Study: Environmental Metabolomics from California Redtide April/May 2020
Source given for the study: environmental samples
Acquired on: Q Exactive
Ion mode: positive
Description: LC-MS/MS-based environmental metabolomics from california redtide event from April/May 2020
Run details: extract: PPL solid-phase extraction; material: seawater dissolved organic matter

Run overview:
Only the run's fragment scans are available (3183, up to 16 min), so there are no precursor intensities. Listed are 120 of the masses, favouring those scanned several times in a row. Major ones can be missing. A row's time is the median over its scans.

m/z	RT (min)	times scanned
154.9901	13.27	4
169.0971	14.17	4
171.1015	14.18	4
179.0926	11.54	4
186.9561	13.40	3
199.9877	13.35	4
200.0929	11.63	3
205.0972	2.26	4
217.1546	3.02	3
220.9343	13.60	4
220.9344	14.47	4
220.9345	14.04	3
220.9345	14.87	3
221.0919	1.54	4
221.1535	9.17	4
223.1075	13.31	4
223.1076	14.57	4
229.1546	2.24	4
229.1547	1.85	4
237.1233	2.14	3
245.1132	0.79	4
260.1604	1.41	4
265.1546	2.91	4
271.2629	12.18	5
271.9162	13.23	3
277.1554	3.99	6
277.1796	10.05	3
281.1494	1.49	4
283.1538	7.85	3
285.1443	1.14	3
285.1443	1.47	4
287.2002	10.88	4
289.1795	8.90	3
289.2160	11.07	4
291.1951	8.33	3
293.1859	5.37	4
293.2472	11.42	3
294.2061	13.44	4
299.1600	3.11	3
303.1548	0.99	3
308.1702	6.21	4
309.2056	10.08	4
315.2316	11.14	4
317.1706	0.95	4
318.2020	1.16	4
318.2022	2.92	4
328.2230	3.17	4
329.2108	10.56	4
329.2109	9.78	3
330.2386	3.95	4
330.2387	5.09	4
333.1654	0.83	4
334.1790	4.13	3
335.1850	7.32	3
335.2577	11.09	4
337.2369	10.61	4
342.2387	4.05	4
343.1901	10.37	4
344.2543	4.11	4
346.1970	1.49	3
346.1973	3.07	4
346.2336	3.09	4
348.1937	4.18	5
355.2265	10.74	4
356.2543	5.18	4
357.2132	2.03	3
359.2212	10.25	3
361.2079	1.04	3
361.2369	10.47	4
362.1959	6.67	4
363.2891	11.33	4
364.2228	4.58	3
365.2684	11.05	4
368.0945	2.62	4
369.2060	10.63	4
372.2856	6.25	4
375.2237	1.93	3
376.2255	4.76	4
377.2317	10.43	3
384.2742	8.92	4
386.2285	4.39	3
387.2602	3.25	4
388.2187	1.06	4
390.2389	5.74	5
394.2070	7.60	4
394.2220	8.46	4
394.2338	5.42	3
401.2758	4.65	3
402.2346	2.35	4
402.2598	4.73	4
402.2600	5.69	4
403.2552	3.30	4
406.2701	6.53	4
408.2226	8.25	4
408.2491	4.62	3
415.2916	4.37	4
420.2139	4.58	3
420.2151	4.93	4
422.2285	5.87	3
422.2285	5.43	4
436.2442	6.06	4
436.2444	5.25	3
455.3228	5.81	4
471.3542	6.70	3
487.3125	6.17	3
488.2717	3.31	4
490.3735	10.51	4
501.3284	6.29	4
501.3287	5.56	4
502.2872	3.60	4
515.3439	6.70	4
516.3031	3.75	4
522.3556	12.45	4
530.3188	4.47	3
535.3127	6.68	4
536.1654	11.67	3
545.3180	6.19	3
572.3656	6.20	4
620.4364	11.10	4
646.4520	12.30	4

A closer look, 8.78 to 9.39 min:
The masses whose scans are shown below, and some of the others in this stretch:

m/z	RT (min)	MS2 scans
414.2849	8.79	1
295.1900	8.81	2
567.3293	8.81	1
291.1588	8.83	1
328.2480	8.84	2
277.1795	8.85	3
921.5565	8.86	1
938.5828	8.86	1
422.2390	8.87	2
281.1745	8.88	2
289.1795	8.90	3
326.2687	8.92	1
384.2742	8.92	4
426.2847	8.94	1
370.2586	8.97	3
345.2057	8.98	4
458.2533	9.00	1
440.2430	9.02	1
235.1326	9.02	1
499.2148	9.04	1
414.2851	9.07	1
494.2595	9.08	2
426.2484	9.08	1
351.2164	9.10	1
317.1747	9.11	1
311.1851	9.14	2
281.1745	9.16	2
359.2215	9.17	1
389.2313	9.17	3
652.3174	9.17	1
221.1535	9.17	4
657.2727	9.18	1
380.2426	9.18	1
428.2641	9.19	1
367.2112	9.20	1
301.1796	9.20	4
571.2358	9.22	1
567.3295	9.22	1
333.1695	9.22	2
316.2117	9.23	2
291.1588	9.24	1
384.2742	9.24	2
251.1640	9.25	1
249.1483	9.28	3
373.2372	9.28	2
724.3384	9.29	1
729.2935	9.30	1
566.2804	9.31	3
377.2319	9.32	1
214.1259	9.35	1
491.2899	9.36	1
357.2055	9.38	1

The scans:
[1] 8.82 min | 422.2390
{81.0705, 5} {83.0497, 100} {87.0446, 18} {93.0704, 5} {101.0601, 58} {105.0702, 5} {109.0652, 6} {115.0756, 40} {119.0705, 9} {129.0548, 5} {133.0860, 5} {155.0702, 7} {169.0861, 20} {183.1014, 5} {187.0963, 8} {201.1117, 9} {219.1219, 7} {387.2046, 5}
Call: Ion C19H36NO9+, likely [M+NH4]+ of C19H32O9; structure open. Estimated probability 0.91.
Peak assignments: 201.1117: C10H17O4+; 187.0963: C9H15O4+; 183.1014: C10H15O3+; 169.0861: C9H13O3+; 155.0702: C8H11O3+; 133.0860: C6H13O3+; 129.0548: C6H9O3+; 119.0705: C5H11O3+; 115.0756: C6H11O2+; 109.0652: C7H9O+; 105.0702: C8H9+; 101.0601: C5H9O2+; 93.0704: C7H9+; 87.0446: C4H7O2+; 83.0497: C5H7O+; 81.0705: C6H9+

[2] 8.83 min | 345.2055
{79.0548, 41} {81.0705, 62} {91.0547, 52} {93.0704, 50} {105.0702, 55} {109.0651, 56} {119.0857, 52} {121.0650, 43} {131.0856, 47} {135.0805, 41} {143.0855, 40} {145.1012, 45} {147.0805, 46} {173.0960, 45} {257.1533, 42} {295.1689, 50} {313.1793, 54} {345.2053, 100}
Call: Composition C21H29O4+; not identified further. Estimated probability 1.00.
Peak assignments: 345.2053: C21H29O4+ (precursor); 313.1793: C20H25O3+; 295.1689: C20H23O2+; 257.1533: C17H21O2+; 173.0960: C12H13O+; 147.0805: C10H11O+; 145.1012: C11H13+; 143.0855: C11H11+; 135.0805: C9H11O+; 131.0856: C10H11+; 121.0650: C8H9O+; 119.0857: C9H11+; 109.0651: C7H9O+; 105.0702: C8H9+; 93.0704: C7H9+; 91.0547: C7H7+; 81.0705: C6H9+; 79.0548: C6H7+

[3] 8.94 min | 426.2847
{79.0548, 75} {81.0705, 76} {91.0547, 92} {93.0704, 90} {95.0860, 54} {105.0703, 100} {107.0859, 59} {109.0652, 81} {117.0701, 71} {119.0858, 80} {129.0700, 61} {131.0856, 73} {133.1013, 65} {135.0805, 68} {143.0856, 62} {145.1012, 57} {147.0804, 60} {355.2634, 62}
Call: Ion C23H40NO6+, likely [M+NH4]+ of C23H36O6; structure open. Estimated probability 0.96.
Peak assignments: 147.0804: C10H11O+; 145.1012: C11H13+; 143.0856: C11H11+; 135.0805: C9H11O+; 133.1013: C10H13+; 131.0856: C10H11+; 129.0700: C10H9+; 119.0858: C9H11+; 117.0701: C9H9+; 109.0652: C7H9O+; 107.0859: C8H11+; 105.0703: C8H9+; 95.0860: C7H11+; 93.0704: C7H9+; 91.0547: C7H7+; 81.0705: C6H9+; 79.0548: C6H7+
Candidates for C23H36O6 [M+NH4]+, with the chance of each: CCC=CCC=CCC(O)C1CC(O)C(C=CC(O)CC=CCCC(=O)OC)O1: 10%; something else: 90%

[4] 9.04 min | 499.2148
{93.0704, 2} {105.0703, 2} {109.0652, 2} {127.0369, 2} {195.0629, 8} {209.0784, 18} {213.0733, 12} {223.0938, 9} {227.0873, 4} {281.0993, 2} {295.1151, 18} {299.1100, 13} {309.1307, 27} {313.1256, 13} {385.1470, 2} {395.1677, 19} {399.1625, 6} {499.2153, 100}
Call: Ion C22H36NaO11+, likely [M+Na]+ of C22H36O11; structure open. Estimated probability 0.97.
Peak assignments: 499.2153: C22H36NaO11+ (precursor); 399.1625: C17H28NaO9+; 395.1677: C18H28NaO8+; 385.1470: C16H26NaO9+; 313.1256: C13H22NaO7+; 309.1307: C14H22NaO6+; 299.1100: C12H20NaO7+; 295.1151: C13H20NaO6+; 281.0993: C12H18NaO6+; 223.0938: C10H16NaO4+; 213.0733: C8H14NaO5+; 209.0784: C9H14NaO4+; 195.0629: C8H12NaO4+; 127.0369: C4H8NaO3+; 109.0652: C7H9O+; 105.0703: C8H9+; 93.0704: C7H9+

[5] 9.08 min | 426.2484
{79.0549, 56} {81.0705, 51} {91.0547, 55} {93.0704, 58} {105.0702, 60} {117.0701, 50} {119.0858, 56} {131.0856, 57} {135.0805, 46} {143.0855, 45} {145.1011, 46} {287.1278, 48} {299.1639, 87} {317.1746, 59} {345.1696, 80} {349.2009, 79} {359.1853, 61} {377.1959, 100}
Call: Ion C22H36NO7+, likely [M+NH4]+ of C22H32O7; structure open. Estimated probability 0.99.
Peak assignments: 377.1959: C21H29O6+; 359.1853: C21H27O5+; 349.2009: C20H29O5+; 345.1696: C20H25O5+; 317.1746: C19H25O4+; 299.1639: C19H23O3+; 145.1011: C11H13+; 143.0855: C11H11+; 135.0805: C9H11O+; 131.0856: C10H11+; 119.0858: C9H11+; 117.0701: C9H9+; 105.0702: C8H9+; 93.0704: C7H9+; 91.0547: C7H7+; 81.0705: C6H9+; 79.0549: C6H7+

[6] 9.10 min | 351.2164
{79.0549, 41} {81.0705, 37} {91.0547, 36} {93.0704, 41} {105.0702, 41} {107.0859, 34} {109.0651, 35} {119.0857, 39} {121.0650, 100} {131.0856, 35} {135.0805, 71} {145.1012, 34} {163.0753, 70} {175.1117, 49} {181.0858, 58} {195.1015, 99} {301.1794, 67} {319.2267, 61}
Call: Composition C20H31O5+; not identified further. Estimated probability 1.00.
Peak assignments: 301.1794: C19H25O3+; 195.1015: C11H15O3+; 181.0858: C10H13O3+; 175.1117: C12H15O+; 163.0753: C10H11O2+; 145.1012: C11H13+; 135.0805: C9H11O+; 131.0856: C10H11+; 121.0650: C8H9O+; 119.0857: C9H11+; 109.0651: C7H9O+; 107.0859: C8H11+; 105.0702: C8H9+; 93.0704: C7H9+; 91.0547: C7H7+; 81.0705: C6H9+; 79.0549: C6H7+
Candidates for C20H30O5 [M+H]+, with the chance of each: CCC=CCC1=C(CCCCC(CCC(=O)O)OC(C)=O)CCC1=O: 6%; something else: 94%

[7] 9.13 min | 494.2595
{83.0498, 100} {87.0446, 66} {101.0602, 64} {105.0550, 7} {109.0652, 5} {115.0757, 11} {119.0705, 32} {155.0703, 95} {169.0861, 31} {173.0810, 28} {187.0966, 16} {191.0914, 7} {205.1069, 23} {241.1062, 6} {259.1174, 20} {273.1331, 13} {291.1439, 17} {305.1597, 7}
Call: Comes out with scan 4, and together they fit one molecule, C22H36O11, as [M+Na]+ there and [M+NH4]+ here. The ion is then C22H40NO11+.
Peak assignments: 305.1597: C14H25O7+; 291.1439: C13H23O7+; 273.1331: C13H21O6+; 259.1174: C12H19O6+; 205.1069: C9H17O5+; 191.0914: C8H15O5+; 187.0966: C9H15O4+; 173.0810: C8H13O4+; 169.0861: C9H13O3+; 155.0703: C8H11O3+; 119.0705: C5H11O3+; 115.0757: C6H11O2+; 109.0652: C7H9O+; 105.0550: C4H9O3+; 101.0602: C5H9O2+; 87.0446: C4H7O2+; 83.0498: C5H7O+

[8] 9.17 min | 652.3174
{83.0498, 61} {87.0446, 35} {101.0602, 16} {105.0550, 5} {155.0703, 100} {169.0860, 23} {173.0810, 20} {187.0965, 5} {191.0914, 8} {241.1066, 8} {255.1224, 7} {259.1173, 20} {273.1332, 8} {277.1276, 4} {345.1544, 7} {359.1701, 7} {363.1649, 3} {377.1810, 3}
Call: Ion C29H50NO15+, likely [M+NH4]+ of C29H46O15; structure open. Estimated probability 0.99. Class: Carboxylic acids and derivatives.
Peak assignments: 359.1701: C17H27O8+; 345.1544: C16H25O8+; 273.1332: C13H21O6+; 259.1173: C12H19O6+; 255.1224: C13H19O5+; 241.1066: C12H17O5+; 191.0914: C8H15O5+; 187.0965: C9H15O4+; 173.0810: C8H13O4+; 169.0860: C9H13O3+; 155.0703: C8H11O3+; 105.0550: C4H9O3+; 101.0602: C5H9O2+; 87.0446: C4H7O2+; 83.0498: C5H7O+

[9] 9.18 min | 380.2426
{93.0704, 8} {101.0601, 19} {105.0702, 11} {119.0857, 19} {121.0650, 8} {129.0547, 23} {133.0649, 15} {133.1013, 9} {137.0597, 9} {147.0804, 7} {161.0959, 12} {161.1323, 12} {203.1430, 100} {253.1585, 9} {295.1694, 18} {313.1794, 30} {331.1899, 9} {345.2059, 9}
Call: Composition C21H34NO5+; not identified further. Estimated probability 0.99.
Peak assignments: 345.2059: C21H29O4+; 331.1899: C20H27O4+; 313.1794: C20H25O3+; 295.1694: C20H23O2+; 253.1585: C18H21O+; 203.1430: C14H19O+; 161.1323: C12H17+; 161.0959: C11H13O+; 147.0804: C10H11O+; 137.0597: C8H9O2+; 133.1013: C10H13+; 133.0649: C9H9O+; 129.0547: C6H9O3+; 121.0650: C8H9O+; 119.0857: C9H11+; 105.0702: C8H9+; 101.0601: C5H9O2+; 93.0704: C7H9+

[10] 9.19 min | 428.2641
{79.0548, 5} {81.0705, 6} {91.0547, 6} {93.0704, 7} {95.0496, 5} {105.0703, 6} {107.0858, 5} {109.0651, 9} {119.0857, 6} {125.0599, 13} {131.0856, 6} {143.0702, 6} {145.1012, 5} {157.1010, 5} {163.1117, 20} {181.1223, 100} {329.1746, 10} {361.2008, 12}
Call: Ion C22H38NO7+, likely [M+NH4]+ of C22H34O7; structure open. Estimated probability 0.97.
Peak assignments: 361.2008: C21H29O5+; 329.1746: C20H25O4+; 181.1223: C11H17O2+; 163.1117: C11H15O+; 157.1010: C12H13+; 145.1012: C11H13+; 143.0702: C7H11O3+; 131.0856: C10H11+; 125.0599: C7H9O2+; 119.0857: C9H11+; 109.0651: C7H9O+; 107.0858: C8H11+; 105.0703: C8H9+; 95.0496: C6H7O+; 93.0704: C7H9+; 91.0547: C7H7+; 81.0705: C6H9+; 79.0548: C6H7+

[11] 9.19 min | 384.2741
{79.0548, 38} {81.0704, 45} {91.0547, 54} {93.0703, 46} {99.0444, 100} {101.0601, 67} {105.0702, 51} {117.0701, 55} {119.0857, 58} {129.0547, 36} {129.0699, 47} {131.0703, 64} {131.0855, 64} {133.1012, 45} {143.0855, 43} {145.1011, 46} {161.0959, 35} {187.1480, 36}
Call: Composition C21H38NO5+; not identified further. Estimated probability 0.99.
Peak assignments: 187.1480: C14H19+; 161.0959: C11H13O+; 145.1011: C11H13+; 143.0855: C11H11+; 133.1012: C10H13+; 131.0855: C10H11+; 131.0703: C6H11O3+; 129.0699: C10H9+; 129.0547: C6H9O3+; 119.0857: C9H11+; 117.0701: C9H9+; 105.0702: C8H9+; 101.0601: C5H9O2+; 99.0444: C5H7O2+; 93.0703: C7H9+; 91.0547: C7H7+; 81.0704: C6H9+; 79.0548: C6H7+

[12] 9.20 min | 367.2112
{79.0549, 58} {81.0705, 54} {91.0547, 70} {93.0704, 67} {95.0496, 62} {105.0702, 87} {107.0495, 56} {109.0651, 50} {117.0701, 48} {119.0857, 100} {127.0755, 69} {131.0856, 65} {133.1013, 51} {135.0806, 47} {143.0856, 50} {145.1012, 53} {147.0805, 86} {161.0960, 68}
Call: Ion C20H31O6+, likely [M+H]+ of C20H30O6; structure open. Estimated probability 0.85.
Peak assignments: 161.0960: C11H13O+; 147.0805: C10H11O+; 145.1012: C11H13+; 143.0856: C11H11+; 135.0806: C9H11O+; 133.1013: C10H13+; 131.0856: C10H11+; 127.0755: C7H11O2+; 119.0857: C9H11+; 117.0701: C9H9+; 109.0651: C7H9O+; 107.0495: C7H7O+; 105.0702: C8H9+; 95.0496: C6H7O+; 93.0704: C7H9+; 91.0547: C7H7+; 81.0705: C6H9+; 79.0549: C6H7+

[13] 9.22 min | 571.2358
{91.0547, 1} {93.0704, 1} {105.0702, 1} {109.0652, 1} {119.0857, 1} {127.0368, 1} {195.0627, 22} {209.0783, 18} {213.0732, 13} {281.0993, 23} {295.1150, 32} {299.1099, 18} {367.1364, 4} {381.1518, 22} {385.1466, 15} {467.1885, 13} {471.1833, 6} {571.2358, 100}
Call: Ion C25H40NaO13+, likely [M+Na]+ of C25H40O13; structure open. Estimated probability 0.99.
Peak assignments: 571.2358: C25H40NaO13+ (precursor); 471.1833: C20H32NaO11+; 467.1885: C21H32NaO10+; 385.1466: C16H26NaO9+; 381.1518: C17H26NaO8+; 367.1364: C16H24NaO8+; 299.1099: C12H20NaO7+; 295.1150: C13H20NaO6+; 281.0993: C12H18NaO6+; 213.0732: C8H14NaO5+; 209.0783: C9H14NaO4+; 195.0627: C8H12NaO4+
Candidates for C25H40O13 [M+Na]+, with the chance of each: COC(=O)CC(C)OC(=O)CC(C)OC(=O)CC(C)OC(=O)CC(C)OC(=O)CC(C)OC(=O)CC(C)O (in silico): 18%; CCC(O)C(=O)OC(CC)C(=O)OC(CC)C(=O)OC(CC)C(=O)OC(CC)C(=O)OC(CC)C(=O)OC: 4%; something else: 78%

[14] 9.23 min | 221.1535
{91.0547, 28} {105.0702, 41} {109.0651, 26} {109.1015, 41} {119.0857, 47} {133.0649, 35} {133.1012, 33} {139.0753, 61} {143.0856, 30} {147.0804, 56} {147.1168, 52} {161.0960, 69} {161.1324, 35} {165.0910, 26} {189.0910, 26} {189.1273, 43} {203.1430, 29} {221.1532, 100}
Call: Composition C14H21O2+; not identified further. Estimated probability 1.00.
Peak assignments: 221.1532: C14H21O2+ (precursor); 203.1430: C14H19O+; 189.1273: C13H17O+; 165.0910: C10H13O2+; 161.1324: C12H17+; 161.0960: C11H13O+; 147.1168: C11H15+; 147.0804: C10H11O+; 143.0856: C11H11+; 139.0753: C8H11O2+; 133.1012: C10H13+; 133.0649: C9H9O+; 119.0857: C9H11+; 109.1015: C8H13+; 109.0651: C7H9O+; 105.0702: C8H9+; 91.0547: C7H7+

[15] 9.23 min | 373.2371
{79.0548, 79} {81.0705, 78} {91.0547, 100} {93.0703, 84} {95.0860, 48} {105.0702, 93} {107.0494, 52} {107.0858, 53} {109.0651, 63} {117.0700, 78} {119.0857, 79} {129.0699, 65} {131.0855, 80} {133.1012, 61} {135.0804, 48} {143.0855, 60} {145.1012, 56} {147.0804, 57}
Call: Level 3: C23H32O4 | [M+H]+ | Prorenoate or isomer | CC12CCC(=O)C=C1C1CC1C1C2CCC2(C)C1CCC2(O)CCC(=O)O.
Peak assignments: 145.1012: C11H13+; 143.0855: C11H11+; 135.0804: C9H11O+; 133.1012: C10H13+; 131.0855: C10H11+; 129.0699: C10H9+; 119.0857: C9H11+; 117.0700: C9H9+; 109.0651: C7H9O+; 107.0858: C8H11+; 105.0702: C8H9+; 95.0860: C7H11+; 93.0703: C7H9+; 91.0547: C7H7+; 81.0705: C6H9+; 79.0548: C6H7+

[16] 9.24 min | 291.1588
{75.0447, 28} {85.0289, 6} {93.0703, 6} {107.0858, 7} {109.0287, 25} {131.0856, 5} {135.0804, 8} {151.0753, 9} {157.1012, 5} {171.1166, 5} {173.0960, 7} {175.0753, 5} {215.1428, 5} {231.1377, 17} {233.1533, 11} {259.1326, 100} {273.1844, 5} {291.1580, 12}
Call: Composition C17H23O4+; not identified further. Estimated probability 0.99.
Peak assignments: 291.1580: C17H23O4+ (precursor); 259.1326: C16H19O3+; 233.1533: C15H21O2+; 231.1377: C15H19O2+; 215.1428: C15H19O+; 175.0753: C11H11O2+; 173.0960: C12H13O+; 171.1166: C13H15+; 157.1012: C12H13+; 151.0753: C9H11O2+; 135.0804: C9H11O+; 131.0856: C10H11+; 109.0287: C6H5O2+; 107.0858: C8H11+; 93.0703: C7H9+; 85.0289: C4H5O2+; 75.0447: C3H7O2+

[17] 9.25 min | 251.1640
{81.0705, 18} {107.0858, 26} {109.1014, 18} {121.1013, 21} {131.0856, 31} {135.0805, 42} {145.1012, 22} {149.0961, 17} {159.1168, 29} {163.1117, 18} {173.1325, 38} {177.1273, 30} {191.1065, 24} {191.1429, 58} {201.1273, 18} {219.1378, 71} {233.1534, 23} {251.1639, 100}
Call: Ion C15H23O3+, likely [M+H]+ of C15H22O3; structure open. Estimated probability 0.97.
Peak assignments: 251.1639: C15H23O3+ (precursor); 233.1534: C15H21O2+; 219.1378: C14H19O2+; 201.1273: C14H17O+; 191.1429: C13H19O+; 191.1065: C12H15O2+; 177.1273: C12H17O+; 173.1325: C13H17+; 163.1117: C11H15O+; 159.1168: C12H15+; 149.0961: C10H13O+; 145.1012: C11H13+; 135.0805: C9H11O+; 131.0856: C10H11+; 121.1013: C9H13+; 109.1014: C8H13+; 107.0858: C8H11+; 81.0705: C6H9+

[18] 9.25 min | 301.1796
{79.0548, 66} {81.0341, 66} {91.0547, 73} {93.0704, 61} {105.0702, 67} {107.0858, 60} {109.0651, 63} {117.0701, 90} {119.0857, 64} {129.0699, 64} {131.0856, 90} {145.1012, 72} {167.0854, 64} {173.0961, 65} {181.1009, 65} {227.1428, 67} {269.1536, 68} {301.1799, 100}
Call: Composition C19H25O3+; not identified further. Estimated probability 1.00.
Peak assignments: 301.1799: C19H25O3+ (precursor); 269.1536: C18H21O2+; 227.1428: C16H19O+; 181.1009: C14H13+; 173.0961: C12H13O+; 167.0854: C13H11+; 145.1012: C11H13+; 131.0856: C10H11+; 129.0699: C10H9+; 119.0857: C9H11+; 117.0701: C9H9+; 109.0651: C7H9O+; 107.0858: C8H11+; 105.0702: C8H9+; 93.0704: C7H9+; 91.0547: C7H7+; 81.0341: C5H5O+; 79.0548: C6H7+

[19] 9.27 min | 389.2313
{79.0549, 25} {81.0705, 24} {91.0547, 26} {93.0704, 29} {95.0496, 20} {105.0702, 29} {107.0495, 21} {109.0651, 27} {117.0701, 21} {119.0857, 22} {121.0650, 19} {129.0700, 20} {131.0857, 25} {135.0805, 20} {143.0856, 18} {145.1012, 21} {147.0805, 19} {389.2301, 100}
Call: Level 3: related to the [M+H]+ ion of Canrenoic acid, CC12CCC(=O)C=C1C=CC1C2CCC2(C)C1CCC2(O)CCC(=O)O, with +CH2O (+30.0106 Da). Likely C23H32O5, observed as [M+H]+. Treat the relationship as a lead only.
Peak assignments: 389.2301: C23H33O5+ (precursor); 147.0805: C10H11O+; 145.1012: C11H13+; 143.0856: C11H11+; 135.0805: C9H11O+; 131.0857: C10H11+; 129.0700: C10H9+; 121.0650: C8H9O+; 119.0857: C9H11+; 117.0701: C9H9+; 109.0651: C7H9O+; 107.0495: C7H7O+; 105.0702: C8H9+; 95.0496: C6H7O+; 93.0704: C7H9+; 91.0547: C7H7+; 81.0705: C6H9+; 79.0549: C6H7+

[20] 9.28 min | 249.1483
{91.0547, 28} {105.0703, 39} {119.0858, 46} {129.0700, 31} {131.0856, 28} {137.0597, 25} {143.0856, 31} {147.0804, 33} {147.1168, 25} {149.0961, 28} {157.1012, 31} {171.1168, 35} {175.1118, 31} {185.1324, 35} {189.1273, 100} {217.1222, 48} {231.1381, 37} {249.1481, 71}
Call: Composition C15H21O3+; not identified further. Estimated probability 1.00.
Peak assignments: 249.1481: C15H21O3+ (precursor); 231.1381: C15H19O2+; 217.1222: C14H17O2+; 189.1273: C13H17O+; 185.1324: C14H17+; 175.1118: C12H15O+; 171.1168: C13H15+; 157.1012: C12H13+; 149.0961: C10H13O+; 147.1168: C11H15+; 147.0804: C10H11O+; 143.0856: C11H11+; 137.0597: C8H9O2+; 131.0856: C10H11+; 129.0700: C10H9+; 119.0858: C9H11+; 105.0703: C8H9+; 91.0547: C7H7+

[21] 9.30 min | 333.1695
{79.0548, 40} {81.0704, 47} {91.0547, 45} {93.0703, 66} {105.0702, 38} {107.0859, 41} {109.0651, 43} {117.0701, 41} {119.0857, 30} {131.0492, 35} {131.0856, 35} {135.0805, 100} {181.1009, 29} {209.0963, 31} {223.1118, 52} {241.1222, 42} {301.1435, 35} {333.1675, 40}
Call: Composition C19H25O5+; not identified further. Estimated probability 1.00.
Peak assignments: 333.1675: C19H25O5+ (precursor); 301.1435: C18H21O4+; 241.1222: C16H17O2+; 223.1118: C16H15O+; 181.1009: C14H13+; 135.0805: C9H11O+; 131.0856: C10H11+; 131.0492: C9H7O+; 119.0857: C9H11+; 117.0701: C9H9+; 109.0651: C7H9O+; 107.0859: C8H11+; 105.0702: C8H9+; 93.0703: C7H9+; 91.0547: C7H7+; 81.0704: C6H9+; 79.0548: C6H7+

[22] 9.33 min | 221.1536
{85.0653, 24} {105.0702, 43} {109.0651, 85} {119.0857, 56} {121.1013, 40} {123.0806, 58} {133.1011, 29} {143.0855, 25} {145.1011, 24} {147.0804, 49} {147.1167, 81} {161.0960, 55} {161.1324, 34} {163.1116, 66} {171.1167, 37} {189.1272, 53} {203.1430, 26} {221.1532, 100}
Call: Composition C14H21O2+; not identified further. Estimated probability 1.00.
Peak assignments: 221.1532: C14H21O2+ (precursor); 203.1430: C14H19O+; 189.1272: C13H17O+; 171.1167: C13H15+; 163.1116: C11H15O+; 161.1324: C12H17+; 161.0960: C11H13O+; 147.1167: C11H15+; 147.0804: C10H11O+; 145.1011: C11H13+; 143.0855: C11H11+; 133.1011: C10H13+; 123.0806: C8H11O+; 121.1013: C9H13+; 119.0857: C9H11+; 109.0651: C7H9O+; 105.0702: C8H9+; 85.0653: C5H9O+

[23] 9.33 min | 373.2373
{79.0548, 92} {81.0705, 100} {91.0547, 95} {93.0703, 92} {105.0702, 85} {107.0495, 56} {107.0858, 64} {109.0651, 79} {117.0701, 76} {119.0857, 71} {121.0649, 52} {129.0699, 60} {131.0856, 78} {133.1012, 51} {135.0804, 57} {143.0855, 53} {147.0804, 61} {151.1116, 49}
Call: Level 3: C23H32O4 | [M+H]+ | Prorenoate or isomer | CC12CCC(=O)C=C1C1CC1C1C2CCC2(C)C1CCC2(O)CCC(=O)O.
Peak assignments: 143.0855: C11H11+; 135.0804: C9H11O+; 133.1012: C10H13+; 131.0856: C10H11+; 129.0699: C10H9+; 121.0649: C8H9O+; 119.0857: C9H11+; 117.0701: C9H9+; 109.0651: C7H9O+; 107.0858: C8H11+; 105.0702: C8H9+; 93.0703: C7H9+; 91.0547: C7H7+; 81.0705: C6H9+; 79.0548: C6H7+

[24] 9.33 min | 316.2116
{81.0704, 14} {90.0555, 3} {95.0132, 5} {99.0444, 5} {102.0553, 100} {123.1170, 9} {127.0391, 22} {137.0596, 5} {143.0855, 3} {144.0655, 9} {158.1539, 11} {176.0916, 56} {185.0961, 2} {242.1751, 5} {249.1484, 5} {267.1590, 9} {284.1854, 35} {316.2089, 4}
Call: Ion C16H30NO5+, likely [M+H]+ of C16H29NO5; structure open. Estimated probability 0.82.
Peak assignments: 316.2089: C16H30NO5+ (precursor); 284.1854: C15H26NO4+; 267.1590: C15H23O4+; 249.1484: C15H21O3+; 242.1751: C13H24NO3+; 176.0916: C7H14NO4+; 158.1539: C9H20NO+; 144.0655: C6H10NO3+; 137.0596: C8H9O2+; 127.0391: C6H7O3+; 123.1170: C9H15+; 102.0553: C4H8NO2+; 99.0444: C5H7O2+; 95.0132: C5H3O2+; 81.0704: C6H9+

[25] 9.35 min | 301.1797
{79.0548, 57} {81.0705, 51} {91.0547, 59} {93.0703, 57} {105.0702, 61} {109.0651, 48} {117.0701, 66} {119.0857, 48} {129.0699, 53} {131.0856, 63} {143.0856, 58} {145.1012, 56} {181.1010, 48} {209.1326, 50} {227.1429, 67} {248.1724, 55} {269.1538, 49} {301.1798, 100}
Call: Composition C19H25O3+; not identified further. Estimated probability 1.00.
Peak assignments: 301.1798: C19H25O3+ (precursor); 269.1538: C18H21O2+; 227.1429: C16H19O+; 209.1326: C16H17+; 181.1010: C14H13+; 145.1012: C11H13+; 143.0856: C11H11+; 131.0856: C10H11+; 129.0699: C10H9+; 119.0857: C9H11+; 117.0701: C9H9+; 109.0651: C7H9O+; 105.0702: C8H9+; 93.0703: C7H9+; 91.0547: C7H7+; 81.0705: C6H9+; 79.0548: C6H7+

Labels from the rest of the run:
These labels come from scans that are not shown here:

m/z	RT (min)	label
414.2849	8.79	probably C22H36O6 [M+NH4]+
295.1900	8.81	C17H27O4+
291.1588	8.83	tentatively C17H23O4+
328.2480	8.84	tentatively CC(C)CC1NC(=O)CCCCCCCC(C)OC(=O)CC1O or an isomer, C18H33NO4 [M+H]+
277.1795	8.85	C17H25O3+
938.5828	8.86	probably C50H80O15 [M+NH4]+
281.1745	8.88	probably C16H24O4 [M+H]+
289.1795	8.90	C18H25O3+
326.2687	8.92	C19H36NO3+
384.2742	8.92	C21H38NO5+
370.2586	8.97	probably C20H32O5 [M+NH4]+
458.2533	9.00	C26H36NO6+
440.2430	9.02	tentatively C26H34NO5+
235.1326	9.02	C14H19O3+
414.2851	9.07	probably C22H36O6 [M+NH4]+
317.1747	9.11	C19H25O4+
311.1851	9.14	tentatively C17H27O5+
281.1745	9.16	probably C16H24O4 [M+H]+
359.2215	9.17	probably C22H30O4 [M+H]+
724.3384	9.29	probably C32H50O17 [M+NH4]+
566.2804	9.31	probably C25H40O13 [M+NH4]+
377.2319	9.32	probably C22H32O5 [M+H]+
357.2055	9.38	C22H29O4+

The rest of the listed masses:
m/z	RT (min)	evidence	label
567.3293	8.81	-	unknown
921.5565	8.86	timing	probably [M+H]+ of the molecule that gives 938.5828 (C50H80O15)
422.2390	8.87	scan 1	probably C19H32O9 [M+NH4]+
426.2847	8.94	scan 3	probably C23H36O6 [M+NH4]+
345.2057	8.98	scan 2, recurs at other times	C21H29O4+ (perhaps background, or a peak's tail)
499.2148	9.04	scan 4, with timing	probably [M+Na]+ of the molecule that gives 494.2595 (C22H36O11)
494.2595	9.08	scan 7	probably C22H36O11 [M+NH4]+
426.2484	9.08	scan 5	probably C22H32O7 [M+NH4]+
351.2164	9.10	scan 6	C20H31O5+
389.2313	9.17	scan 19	probably C23H32O5 [M+H]+
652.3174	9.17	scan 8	probably C29H46O15 [M+NH4]+
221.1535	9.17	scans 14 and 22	C14H21O2+
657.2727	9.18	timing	probably [M+Na]+ of the molecule that gives 652.3174 (C29H46O15)
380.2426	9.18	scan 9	C21H34NO5+
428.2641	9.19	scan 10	probably C22H34O7 [M+NH4]+
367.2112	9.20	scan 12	probably C20H30O6 [M+H]+
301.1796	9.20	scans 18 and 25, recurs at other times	C19H25O3+ (perhaps background, or a peak's tail)
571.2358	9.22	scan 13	probably C25H40O13 [M+Na]+
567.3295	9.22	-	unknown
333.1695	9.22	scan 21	C19H25O5+
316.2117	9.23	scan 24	probably C16H29NO5 [M+H]+
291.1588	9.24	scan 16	C17H23O4+
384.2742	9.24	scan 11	C21H38NO5+
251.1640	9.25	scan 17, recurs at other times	probably C15H22O3 [M+H]+ (perhaps background, or a peak's tail)
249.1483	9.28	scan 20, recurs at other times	C15H21O3+ (perhaps background, or a peak's tail)
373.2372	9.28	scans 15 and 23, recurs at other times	tentatively Prorenoate or an isomer, C23H32O4 [M+H]+ (perhaps background, or a peak's tail)
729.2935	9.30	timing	probably [M+Na]+ of the molecule that gives 724.3384 (C32H50O17)
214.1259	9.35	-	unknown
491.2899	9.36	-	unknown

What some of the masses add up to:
- At 8.86 min, 2 masses probably come from one molecule, C50H80O15: 938.5828 [M+NH4]+ and 921.5565 [M+H]+.
- At 9.08 min, 2 masses probably come from one molecule, C22H36O11: 494.2595 [M+NH4]+ and 499.2148 [M+Na]+.
- At 9.17 min, 2 masses probably come from one molecule, C29H46O15: 652.3174 [M+NH4]+ and 657.2727 [M+Na]+.
- At 9.29 min, 2 masses probably come from one molecule, C32H50O17: 724.3384 [M+NH4]+ and 729.2935 [M+Na]+.